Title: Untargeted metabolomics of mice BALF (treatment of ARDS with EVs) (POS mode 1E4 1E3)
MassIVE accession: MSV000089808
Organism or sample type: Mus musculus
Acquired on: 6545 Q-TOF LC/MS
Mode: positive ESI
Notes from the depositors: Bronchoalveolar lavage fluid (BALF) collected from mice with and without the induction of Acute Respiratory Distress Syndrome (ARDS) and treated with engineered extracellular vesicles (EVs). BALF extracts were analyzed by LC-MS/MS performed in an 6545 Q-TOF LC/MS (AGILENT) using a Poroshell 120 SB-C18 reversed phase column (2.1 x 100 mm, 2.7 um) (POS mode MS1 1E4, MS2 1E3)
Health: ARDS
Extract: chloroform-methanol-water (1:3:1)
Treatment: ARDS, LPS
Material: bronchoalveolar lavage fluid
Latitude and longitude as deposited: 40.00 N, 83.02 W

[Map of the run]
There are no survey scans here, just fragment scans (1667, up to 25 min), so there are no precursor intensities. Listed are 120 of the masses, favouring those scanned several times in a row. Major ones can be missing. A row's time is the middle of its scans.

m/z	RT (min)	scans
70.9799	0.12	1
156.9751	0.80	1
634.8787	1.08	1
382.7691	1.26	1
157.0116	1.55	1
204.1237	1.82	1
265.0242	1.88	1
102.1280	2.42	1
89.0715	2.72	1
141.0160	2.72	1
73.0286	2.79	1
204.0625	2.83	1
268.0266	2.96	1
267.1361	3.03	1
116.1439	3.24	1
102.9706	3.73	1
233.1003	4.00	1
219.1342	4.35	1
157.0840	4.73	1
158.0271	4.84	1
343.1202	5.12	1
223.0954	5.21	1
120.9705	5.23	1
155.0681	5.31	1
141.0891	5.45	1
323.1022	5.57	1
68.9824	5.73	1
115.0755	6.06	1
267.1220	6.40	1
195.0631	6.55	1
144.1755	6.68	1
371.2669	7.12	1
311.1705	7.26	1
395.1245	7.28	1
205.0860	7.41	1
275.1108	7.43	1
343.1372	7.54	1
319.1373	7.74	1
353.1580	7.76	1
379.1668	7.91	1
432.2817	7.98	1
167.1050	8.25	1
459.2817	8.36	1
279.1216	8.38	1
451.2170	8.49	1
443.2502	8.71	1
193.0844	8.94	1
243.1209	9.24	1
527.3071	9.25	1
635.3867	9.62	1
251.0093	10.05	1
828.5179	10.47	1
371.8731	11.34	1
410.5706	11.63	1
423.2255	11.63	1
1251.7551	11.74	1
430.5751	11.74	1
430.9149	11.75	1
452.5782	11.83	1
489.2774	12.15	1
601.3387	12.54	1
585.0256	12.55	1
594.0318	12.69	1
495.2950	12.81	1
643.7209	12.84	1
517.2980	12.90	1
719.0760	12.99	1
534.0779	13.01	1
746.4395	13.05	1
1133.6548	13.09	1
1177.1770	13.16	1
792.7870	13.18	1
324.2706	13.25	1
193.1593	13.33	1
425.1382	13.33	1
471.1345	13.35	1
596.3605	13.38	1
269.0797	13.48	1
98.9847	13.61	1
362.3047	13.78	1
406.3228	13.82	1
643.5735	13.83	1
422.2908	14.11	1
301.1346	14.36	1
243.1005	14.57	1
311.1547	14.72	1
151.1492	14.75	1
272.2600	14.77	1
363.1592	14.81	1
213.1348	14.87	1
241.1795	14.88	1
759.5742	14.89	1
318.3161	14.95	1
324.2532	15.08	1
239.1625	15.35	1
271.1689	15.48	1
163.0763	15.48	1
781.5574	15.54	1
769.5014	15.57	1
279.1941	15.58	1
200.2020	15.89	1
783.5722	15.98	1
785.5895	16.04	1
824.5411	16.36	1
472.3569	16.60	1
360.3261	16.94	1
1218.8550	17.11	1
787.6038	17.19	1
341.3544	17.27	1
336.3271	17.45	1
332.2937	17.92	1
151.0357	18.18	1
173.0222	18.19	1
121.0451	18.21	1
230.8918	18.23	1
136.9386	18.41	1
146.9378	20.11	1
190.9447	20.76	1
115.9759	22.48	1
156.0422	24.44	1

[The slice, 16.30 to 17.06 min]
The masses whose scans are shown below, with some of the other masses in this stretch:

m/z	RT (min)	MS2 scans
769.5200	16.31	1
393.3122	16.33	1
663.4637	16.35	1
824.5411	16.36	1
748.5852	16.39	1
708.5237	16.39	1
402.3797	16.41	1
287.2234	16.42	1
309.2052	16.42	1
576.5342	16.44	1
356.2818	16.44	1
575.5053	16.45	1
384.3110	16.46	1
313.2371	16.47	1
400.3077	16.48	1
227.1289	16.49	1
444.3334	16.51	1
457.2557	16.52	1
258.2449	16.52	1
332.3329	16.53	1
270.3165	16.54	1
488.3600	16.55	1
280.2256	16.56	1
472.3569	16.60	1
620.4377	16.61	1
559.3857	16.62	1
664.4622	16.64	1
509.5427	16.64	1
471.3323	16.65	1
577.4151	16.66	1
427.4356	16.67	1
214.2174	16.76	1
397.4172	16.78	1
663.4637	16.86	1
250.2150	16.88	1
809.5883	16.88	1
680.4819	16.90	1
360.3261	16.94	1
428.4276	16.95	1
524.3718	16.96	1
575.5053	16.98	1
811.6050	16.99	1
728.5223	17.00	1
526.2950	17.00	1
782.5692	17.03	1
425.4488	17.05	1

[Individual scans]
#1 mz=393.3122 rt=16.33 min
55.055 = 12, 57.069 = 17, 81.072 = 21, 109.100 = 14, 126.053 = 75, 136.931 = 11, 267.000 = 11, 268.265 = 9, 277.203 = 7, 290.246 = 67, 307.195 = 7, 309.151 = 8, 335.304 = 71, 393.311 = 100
Tentatively Myristamidopropyl betaine, CCCCCCCCCCCCCC(=O)NCCC[N+](C)(C)CC(=O)[O-] or a related isomer (C21H42N2O3, [M+Na]+). This scan alone may not settle the call. Confidence 0.61.
Peaks:
  393.311 = precursor
  335.304 = C19H40N2NaO+ (C2H2O2 lost)
  290.246 = C17H33NNaO+ (C4H9NO2 lost)
  268.265 = C17H34NO+ (C4H8NNaO2 lost)
  126.053 = C4H9NNaO2+
  57.069 = C4H9+
  55.055 = C4H7+

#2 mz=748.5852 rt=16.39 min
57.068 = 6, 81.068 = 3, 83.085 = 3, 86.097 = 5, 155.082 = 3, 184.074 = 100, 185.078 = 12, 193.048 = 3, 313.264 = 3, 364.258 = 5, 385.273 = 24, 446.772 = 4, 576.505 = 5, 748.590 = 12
Fragments are those of a phosphatidylcholine. Mass fits PC 33:0, C41H82NO8P, as [M+H]+.
Peaks:
  748.590 = precursor
  184.074 = C5H15NO4P+
  86.097 = C5H12N+

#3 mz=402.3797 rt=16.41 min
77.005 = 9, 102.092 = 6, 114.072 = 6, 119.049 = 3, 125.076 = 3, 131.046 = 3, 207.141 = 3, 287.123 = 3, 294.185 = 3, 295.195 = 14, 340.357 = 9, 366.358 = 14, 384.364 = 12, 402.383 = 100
Losses from the precursor: 2 H2O to 366.358.

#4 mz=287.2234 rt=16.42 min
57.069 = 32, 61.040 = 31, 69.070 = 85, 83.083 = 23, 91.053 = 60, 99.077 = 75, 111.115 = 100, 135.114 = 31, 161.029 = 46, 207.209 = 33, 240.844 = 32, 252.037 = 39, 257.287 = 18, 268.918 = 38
The ion is C16H31O4+. This scan alone may not settle the call. Some main peaks are unassigned, so the spectrum may be mixed.

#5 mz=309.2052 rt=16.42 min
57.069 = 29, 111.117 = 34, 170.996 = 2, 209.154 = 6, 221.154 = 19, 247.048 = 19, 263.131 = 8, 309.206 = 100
Tentatively 2,2,4-Trimethyl-1,3-pentadienol diisobutyrate, CC(C)C(=O)OCC(C)(C)C(OC(=O)C(C)C)C(C)C (C16H30O4, [M+Na]+). Confidence 0.61. Likely class: Carboxylic acids and derivatives.
Peaks:
  309.206 = precursor
  221.154 = C14H21O2+
  209.154 = C13H21O2+
  111.117 = C8H15+ (C8H15NaO4 lost)
Ranked candidates for C16H30O4 [M+Na]+:
  2,2,4-Trimethyl-1,3-pentadienol diisobutyrate, CC(C)C(=O)OCC(C)(C)C(OC(=O)C(C)C)C(C)C, p=61%
  2,4,4-trimethylpentane-1,3-diyl bis(2-methylpropanoate), CC(C)C(=O)OCC(C)C(OC(=O)C(C)C)C(C)(C)C, p=4%
  none of these, p=35%

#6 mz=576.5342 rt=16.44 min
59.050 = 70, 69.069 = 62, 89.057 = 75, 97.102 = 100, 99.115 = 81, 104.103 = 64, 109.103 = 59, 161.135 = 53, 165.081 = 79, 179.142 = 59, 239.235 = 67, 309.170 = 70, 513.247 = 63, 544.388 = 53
Not annotated.

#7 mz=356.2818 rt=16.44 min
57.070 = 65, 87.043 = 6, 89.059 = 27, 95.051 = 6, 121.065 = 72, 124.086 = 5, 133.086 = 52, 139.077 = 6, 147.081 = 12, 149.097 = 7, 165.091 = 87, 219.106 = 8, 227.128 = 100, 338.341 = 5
[M+NH4]+ of C20H34O4, probably CC(C)(C)CC(C)(C)c1ccc(OCCOCCOCCO)cc1. Confidence 0.71. Likely class: Benzene and substituted derivatives.
Peaks:
  227.128 = C12H19O4+ from *c1ccc(OCCOCCOCCO)cc1
  165.091 = C10H13O2+
  149.097 = C10H13O+
  147.081 = C10H11O+
  121.065 = C8H9O+
  57.070 = C4H9+ from *C(C)(C)C
Ranked candidates for C20H34O4 [M+NH4]+:
  CC(C)(C)CC(C)(C)c1ccc(OCCOCCOCCO)cc1, p=71%
  none of these, p=29%

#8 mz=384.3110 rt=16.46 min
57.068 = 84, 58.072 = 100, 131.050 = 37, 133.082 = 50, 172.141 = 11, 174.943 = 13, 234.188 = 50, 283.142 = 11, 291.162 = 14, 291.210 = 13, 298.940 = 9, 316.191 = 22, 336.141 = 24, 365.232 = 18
Best ion formula, uncertain: C22H42NO4+. This scan alone may not settle the call. Some main peaks are unassigned, so the spectrum may be mixed.

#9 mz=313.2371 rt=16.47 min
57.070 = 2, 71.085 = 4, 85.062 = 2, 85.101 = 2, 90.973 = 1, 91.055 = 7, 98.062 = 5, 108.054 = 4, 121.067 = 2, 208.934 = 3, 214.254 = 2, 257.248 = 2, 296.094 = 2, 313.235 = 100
Unknown.

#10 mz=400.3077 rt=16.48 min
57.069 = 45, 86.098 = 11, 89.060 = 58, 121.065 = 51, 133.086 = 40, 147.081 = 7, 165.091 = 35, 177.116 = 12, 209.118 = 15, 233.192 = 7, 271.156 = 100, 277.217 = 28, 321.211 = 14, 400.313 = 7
The ion is C22H42NO5+. Confidence 1.00.
Peaks:
  271.156 = C14H23O5+ (C8H19N lost)
  209.118 = C12H17O3+
  165.091 = C10H13O2+
  147.081 = C10H11O+
  121.065 = C8H9O+
  57.069 = C4H9+

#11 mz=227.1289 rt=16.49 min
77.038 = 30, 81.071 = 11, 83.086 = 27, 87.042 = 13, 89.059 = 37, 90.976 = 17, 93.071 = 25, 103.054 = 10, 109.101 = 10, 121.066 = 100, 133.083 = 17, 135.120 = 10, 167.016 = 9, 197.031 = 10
Likely formula C12H18O4 ([M+H]+, ion C12H19O4+). Confidence 0.79.
Peaks:
  121.066 = C8H9O+ (C4H10O3 lost)
  109.101 = C8H13+ (C4H6O4 lost)
  103.054 = C8H7+
  93.071 = C7H9+ (C5H10O4 lost)
  89.059 = C4H9O2+ (C8H10O2 lost)
  83.086 = C6H11+ (C6H8O4 lost)
  81.071 = C6H9+ (C6H10O4 lost)
Ranked candidates for C12H18O4 [M+H]+:
  2-[2-(2-phenoxyethoxy)ethoxy]ethanol, OCCOCCOCCOc1ccccc1, p=10%
  CCCC(=O)OC12C=CC(O)CC1OCC2, p=3%
  none of these, p=87%

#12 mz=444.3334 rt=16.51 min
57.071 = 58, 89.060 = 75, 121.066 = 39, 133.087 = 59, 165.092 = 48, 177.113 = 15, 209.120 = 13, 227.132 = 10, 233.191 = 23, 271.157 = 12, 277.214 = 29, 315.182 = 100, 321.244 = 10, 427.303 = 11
The ion is C24H46NO6+. Confidence 1.00.
Peaks:
  315.182 = C16H27O6+ (C8H19N lost)
  233.191 = C16H25O+
  209.120 = C15H15N+•
  165.092 = C10H13O2+
  121.066 = C8H9O+
  57.071 = C4H9+

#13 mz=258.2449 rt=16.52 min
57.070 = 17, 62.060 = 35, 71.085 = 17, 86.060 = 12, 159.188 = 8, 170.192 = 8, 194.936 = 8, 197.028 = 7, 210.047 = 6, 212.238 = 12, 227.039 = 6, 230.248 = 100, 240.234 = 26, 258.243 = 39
Likely formula C15H31NO2 ([M+H]+, ion C15H32NO2+). Confidence 0.90.
Peaks:
  258.243 = precursor
  240.234 = C15H30NO+ (H2O lost)
  230.248 = C14H32NO+ (CO lost)
  212.238 = C14H30N+ (CH2O2 lost)
  86.060 = C4H8NO+ (C11H24O lost)
  71.085 = C5H11+ (C10H21NO2 lost)
  62.060 = C2H8NO+ (C13H24O lost)
  57.070 = C4H9+
Ranked candidates for C15H31NO2 [M+H]+:
  CCCCCCCCCCCCN(C=O)CCO (in silico), p=20%
  none of these, p=80%

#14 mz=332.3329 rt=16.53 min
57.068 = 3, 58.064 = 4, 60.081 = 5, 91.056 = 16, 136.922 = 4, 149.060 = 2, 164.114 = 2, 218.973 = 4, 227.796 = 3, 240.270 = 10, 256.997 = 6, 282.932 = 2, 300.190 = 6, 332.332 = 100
The ion is C23H42N+.

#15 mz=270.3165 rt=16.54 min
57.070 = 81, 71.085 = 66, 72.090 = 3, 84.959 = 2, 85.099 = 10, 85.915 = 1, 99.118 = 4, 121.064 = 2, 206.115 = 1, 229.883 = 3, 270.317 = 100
The ion is C18H40N+. Confidence 1.00. Likely class: Organonitrogen compounds.
Peaks:
  270.317 = precursor
  71.085 = C5H11+ (C13H29N lost)
  57.070 = C4H9+

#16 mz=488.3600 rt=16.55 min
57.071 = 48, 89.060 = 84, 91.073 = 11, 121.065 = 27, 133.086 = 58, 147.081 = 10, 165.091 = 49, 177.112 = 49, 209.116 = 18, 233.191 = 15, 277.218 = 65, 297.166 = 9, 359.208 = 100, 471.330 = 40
Tentatively CC(C)(C)CC(C)(C)c1ccc(OCCOCCOCCOCCOCCOCCO)cc1 (C26H46O7, [M+NH4]+). Confidence 0.70. Likely class: Benzene and substituted derivatives.
Peaks:
  471.330 = C26H47O7+ (NH3 lost)
  359.208 = C18H31O7+ (C8H19N lost)
  233.191 = C16H25O+
  165.091 = C10H13O2+
  147.081 = C10H11O+
  121.065 = C8H9O+
  57.071 = C4H9+
Ranked candidates for C26H46O7 [M+NH4]+:
  CC(C)(C)CC(C)(C)c1ccc(OCCOCCOCCOCCOCCOCCO)cc1, p=70%
  none of these, p=30%

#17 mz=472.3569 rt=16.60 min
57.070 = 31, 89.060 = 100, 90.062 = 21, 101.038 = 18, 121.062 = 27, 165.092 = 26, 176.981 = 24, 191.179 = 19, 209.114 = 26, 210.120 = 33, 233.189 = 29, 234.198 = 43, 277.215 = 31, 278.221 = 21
No confident match or formula.

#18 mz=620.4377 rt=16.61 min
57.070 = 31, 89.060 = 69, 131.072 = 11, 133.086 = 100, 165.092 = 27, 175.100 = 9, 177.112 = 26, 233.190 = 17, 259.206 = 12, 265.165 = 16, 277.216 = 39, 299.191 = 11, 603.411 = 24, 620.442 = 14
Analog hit: Nonoxynol-9 | CCCCCCCCCc1ccc(OCCOCCOCCOCCOCCOCCOCCOCCOCCO)cc1 | [M+NH4]+ | delta -14.0157 | -CH2. (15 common, 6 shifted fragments) Formula C32H58O10, [M+NH4]+. The link is tentative.
Peaks:
  620.442 = precursor
  603.411 = C32H59O10+ (NH3 lost)
  277.216 = C18H29O2+
  259.206 = C18H27O+
  233.190 = C16H25O+
  177.112 = C8H17O4+
  165.092 = C10H13O2+
  133.086 = C6H13O3+
  89.060 = C4H9O2+
  57.070 = C4H9+

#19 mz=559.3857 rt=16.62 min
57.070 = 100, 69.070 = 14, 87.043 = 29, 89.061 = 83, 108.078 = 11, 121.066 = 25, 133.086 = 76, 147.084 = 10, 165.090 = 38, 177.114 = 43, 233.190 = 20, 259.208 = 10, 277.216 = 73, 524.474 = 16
Tentatively Anapoe-X-114, CC(C)(C)CC(C)(C)c1ccc(OCCOCCOCCOCCOCCOCCOCCOCCO)cc1 (C30H54O9, [M+H]+). Confidence 0.67. Likely class: Benzene and substituted derivatives.
Peaks:
  277.216 = C18H29O2+
  259.208 = C18H27O+
  233.190 = C16H25O+
  133.086 = C6H13O3+
  89.061 = C4H9O2+
  69.070 = C5H9+
  57.070 = C4H9+
Ranked candidates for C30H54O9 [M+H]+:
  Anapoe-X-114, CC(C)(C)CC(C)(C)c1ccc(OCCOCCOCCOCCOCCOCCOCCOCCO)cc1, p=67%
  none of these, p=33%

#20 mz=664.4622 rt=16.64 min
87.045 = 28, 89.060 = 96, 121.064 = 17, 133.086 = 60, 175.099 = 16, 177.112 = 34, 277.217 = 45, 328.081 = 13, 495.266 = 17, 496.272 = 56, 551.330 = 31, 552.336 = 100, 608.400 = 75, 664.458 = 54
Losses from the precursor: C4H8 to 608.400.

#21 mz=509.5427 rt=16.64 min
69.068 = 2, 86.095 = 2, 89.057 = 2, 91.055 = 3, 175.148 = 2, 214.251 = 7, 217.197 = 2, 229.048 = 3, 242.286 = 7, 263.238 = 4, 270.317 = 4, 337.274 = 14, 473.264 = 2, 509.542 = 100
No confident match or formula.

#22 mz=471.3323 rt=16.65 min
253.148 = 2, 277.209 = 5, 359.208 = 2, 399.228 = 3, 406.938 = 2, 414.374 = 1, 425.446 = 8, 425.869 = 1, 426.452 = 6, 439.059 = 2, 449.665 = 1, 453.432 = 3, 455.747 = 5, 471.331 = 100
Best ion formula, uncertain: C26H47O7+. This scan alone may not settle the call.

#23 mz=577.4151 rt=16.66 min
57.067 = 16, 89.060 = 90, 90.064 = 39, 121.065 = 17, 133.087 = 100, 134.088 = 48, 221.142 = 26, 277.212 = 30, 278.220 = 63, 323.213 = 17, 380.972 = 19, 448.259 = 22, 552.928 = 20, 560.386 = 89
The ion is C30H58NO9+. The selected precursor is its M+1 isotope peak.

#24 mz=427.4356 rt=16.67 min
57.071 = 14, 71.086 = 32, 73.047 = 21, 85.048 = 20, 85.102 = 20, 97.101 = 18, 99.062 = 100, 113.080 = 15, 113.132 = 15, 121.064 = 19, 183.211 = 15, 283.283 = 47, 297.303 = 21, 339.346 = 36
Not annotated.

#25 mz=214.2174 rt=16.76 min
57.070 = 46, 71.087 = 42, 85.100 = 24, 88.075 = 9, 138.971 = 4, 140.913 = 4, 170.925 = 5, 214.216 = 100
Best ion formula, uncertain: C13H28NO+. This spectrum alone may not be enough to confirm it.

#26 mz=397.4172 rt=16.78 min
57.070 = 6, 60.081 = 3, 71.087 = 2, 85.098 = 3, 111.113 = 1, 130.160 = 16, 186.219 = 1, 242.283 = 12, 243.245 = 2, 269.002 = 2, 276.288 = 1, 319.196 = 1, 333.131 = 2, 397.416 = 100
Likely formula C25H52N2O ([M+H]+, ion C25H53N2O+). This scan alone may not settle the call. Confidence 0.88.
Peaks:
  397.416 = precursor
  243.245 = C14H31N2O+ (C11H22 lost)
  130.160 = C8H20N+
  60.081 = C3H10N+
  57.070 = C4H9+
Ranked candidates for C25H52N2O [M+H]+:
  CCCCCCCCCCCCCCCCNC(=O)NCCCCCCCC (in silico), p=10%
  1,1,3-trioctylurea, CCCCCCCCNC(=O)N(CCCCCCCC)CCCCCCCC, p=6%
  none of these, p=84%

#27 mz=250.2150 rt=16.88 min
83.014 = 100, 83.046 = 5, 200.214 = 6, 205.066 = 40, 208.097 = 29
The ion is C14H29NNaO+. Another ion of the same compound would help confirm this. Some main peaks are unassigned, so the spectrum may be mixed.

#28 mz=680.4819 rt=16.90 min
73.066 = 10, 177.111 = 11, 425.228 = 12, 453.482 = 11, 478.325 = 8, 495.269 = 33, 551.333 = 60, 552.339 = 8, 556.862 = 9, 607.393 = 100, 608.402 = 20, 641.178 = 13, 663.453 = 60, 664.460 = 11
Tentatively Tris(2,4-di-tert-butylphenyl)phosphate, CC(C)(C)c1ccc(OP(=O)(Oc2ccc(C(C)(C)C)cc2C(C)(C)C)Oc2ccc(C(C)(C)C)cc2C(C)(C)C)c(C(C)(C)C)c1 or a related isomer (C42H63O4P, [M+NH4]+). Confidence 0.58.
Peaks:
  664.460 = C42H65O4P+•
  663.453 = C42H64O4P+ (NH3 lost)
  608.402 = C38H57O4P+•
  607.393 = C38H56O4P+ (C4H11N lost)
  551.333 = C34H48O4P+ (C8H19N lost)
  495.269 = C30H40O4P+ (C12H27N lost)
  425.228 = C26H34O3P+
Ranked candidates for C42H63O4P [M+NH4]+:
  Tris(2,4-di-tert-butylphenyl)phosphate, CC(C)(C)c1ccc(OP(=O)(Oc2ccc(C(C)(C)C)cc2C(C)(C)C)Oc2ccc(C(C)(C)C)cc2C(C)(C)C)c(C(C)(C)C)c1, p=43%
  none of these, p=57%

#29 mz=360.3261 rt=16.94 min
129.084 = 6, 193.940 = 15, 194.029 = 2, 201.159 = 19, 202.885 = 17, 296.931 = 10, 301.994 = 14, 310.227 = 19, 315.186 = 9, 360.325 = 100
Best ion formula, uncertain: C22H43NNaO+. Another ion of the same compound would help confirm this.

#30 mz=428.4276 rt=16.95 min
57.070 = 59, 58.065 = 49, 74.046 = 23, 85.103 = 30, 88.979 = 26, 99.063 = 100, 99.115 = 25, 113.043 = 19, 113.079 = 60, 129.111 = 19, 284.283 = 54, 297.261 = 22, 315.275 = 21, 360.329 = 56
No confident match or formula.

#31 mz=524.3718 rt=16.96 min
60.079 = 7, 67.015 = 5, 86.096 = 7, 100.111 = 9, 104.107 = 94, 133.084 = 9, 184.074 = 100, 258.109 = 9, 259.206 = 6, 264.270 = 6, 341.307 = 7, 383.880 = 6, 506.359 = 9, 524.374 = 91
lysophosphatidylcholine; LPC 18:0; C26H54NO7P; [M+H]+. Branching and the place of the chain on the backbone are not determined.
Peaks:
  524.374 = precursor
  341.307 = C21H41O3+ (C5H14NO4P lost)
  264.270 = C18H34N+
  259.206 = C18H27O+
  184.074 = C5H15NO4P+
  104.107 = C5H14NO+
  86.096 = C5H12N+

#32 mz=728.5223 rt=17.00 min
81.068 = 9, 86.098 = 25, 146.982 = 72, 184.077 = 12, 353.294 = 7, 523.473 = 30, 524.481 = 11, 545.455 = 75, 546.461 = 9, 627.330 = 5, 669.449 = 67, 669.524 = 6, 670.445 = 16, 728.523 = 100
Likely formula C38H76NO8P ([M+Na]+, ion C38H76NNaO8P+). Confidence 0.72. Likely class: Glycerophospholipids.
Peaks:
  728.523 = precursor
  670.445 = C34H66NNaO8P+ (C4H10 lost)
  669.524 = C37H75NaO6P+ (CHNO2 lost)
  669.449 = C35H67NaO8P+ (C3H9N lost)
  184.077 = C12H10NO+
  146.982 = C2H5NaO4P+

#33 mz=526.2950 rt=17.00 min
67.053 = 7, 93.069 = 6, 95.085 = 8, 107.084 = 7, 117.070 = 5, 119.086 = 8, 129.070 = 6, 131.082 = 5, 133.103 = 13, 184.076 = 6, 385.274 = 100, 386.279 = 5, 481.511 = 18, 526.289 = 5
The ion is C27H45NO7P+. Confidence 0.99.
Peaks:
  526.289 = precursor
  385.274 = C25H37O3+ (C2H8NO4P lost)
  184.076 = C12H10NO+
  129.070 = C10H9+
  119.086 = C9H11+
  117.070 = C9H9+
  95.085 = C7H11+

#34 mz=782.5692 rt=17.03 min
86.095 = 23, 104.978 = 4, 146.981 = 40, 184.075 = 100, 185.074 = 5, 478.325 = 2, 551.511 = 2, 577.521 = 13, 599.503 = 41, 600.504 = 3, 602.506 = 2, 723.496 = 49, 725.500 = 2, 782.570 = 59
The ion is C42H82NNaO8P+. Confidence 0.97.
Peaks:
  782.570 = precursor
  723.496 = C39H73NaO8P+ (C3H9N lost)
  146.981 = C2H5NaO4P+

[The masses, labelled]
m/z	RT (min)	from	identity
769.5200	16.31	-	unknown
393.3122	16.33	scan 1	tentatively Myristamidopropyl betaine or an isomer, C21H42N2O3 [M+Na]+, usually a lab contaminant
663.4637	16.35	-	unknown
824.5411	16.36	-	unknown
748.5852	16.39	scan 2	PC 33:0, C41H82NO8P [M+H]+
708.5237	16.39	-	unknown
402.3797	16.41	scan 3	unknown
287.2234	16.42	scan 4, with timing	probably [M+H]+ of the molecule that gives 309.2052 (C16H30O4), usually a lab contaminant
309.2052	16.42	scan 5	tentatively 2,2,4-Trimethyl-1,3-pentadienol diisobutyrate, C16H30O4 [M+Na]+, usually a lab contaminant
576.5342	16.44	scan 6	unknown
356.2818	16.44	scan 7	likely CC(C)(C)CC(C)(C)c1ccc(OCCOCCOCCO)cc1, C20H34O4 [M+NH4]+, usually a lab contaminant
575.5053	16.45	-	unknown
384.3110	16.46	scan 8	tentatively C22H42NO4+ (the spectrum may be mixed)
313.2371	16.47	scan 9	unknown
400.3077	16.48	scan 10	C22H42NO5+
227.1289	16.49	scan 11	probably C12H18O4 [M+H]+
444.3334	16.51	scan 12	C24H46NO6+
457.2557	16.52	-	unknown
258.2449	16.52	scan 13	probably C15H31NO2 [M+H]+
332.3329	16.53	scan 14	probably C23H42N+
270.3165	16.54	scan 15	C18H40N+
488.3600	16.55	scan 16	tentatively CC(C)(C)CC(C)(C)c1ccc(OCCOCCOCCOCCOCCOCCO)cc1, C26H46O7 [M+NH4]+, usually a lab contaminant
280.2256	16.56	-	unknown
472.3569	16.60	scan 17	unknown
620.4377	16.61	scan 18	probably C32H58O10 [M+NH4]+
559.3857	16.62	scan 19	tentatively Anapoe-X-114, C30H54O9 [M+H]+, usually a lab contaminant
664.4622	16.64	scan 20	unknown
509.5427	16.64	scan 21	unknown
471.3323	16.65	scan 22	tentatively C26H47O7+
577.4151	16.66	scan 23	perhaps an isotope peak of C30H58NO9+
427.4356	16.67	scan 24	unknown
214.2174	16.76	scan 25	tentatively C13H28NO+
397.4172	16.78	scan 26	probably C25H52N2O [M+H]+
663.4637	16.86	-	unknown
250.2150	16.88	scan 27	probably C14H29NNaO+ (the spectrum may be mixed)
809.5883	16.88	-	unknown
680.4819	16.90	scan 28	tentatively Tris(2,4-di-tert-butylphenyl)phosphate or an isomer, C42H63O4P [M+NH4]+, usually a lab contaminant
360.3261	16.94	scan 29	tentatively C22H43NNaO+
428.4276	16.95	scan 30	unknown
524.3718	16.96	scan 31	LPC 18:0, C26H54NO7P [M+H]+
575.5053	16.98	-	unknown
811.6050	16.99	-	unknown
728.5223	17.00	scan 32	probably C38H76NO8P [M+Na]+
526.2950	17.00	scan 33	C27H45NO7P+
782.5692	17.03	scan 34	C42H82NNaO8P+
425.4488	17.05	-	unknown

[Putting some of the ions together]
- At 16.42 min, 2 masses probably come from one molecule, tentatively 2,2,4-Trimethyl-1,3-pentadienol diisobutyrate (C16H30O4), usually a lab contaminant: 309.2052 [M+Na]+ and 287.2234 [M+H]+.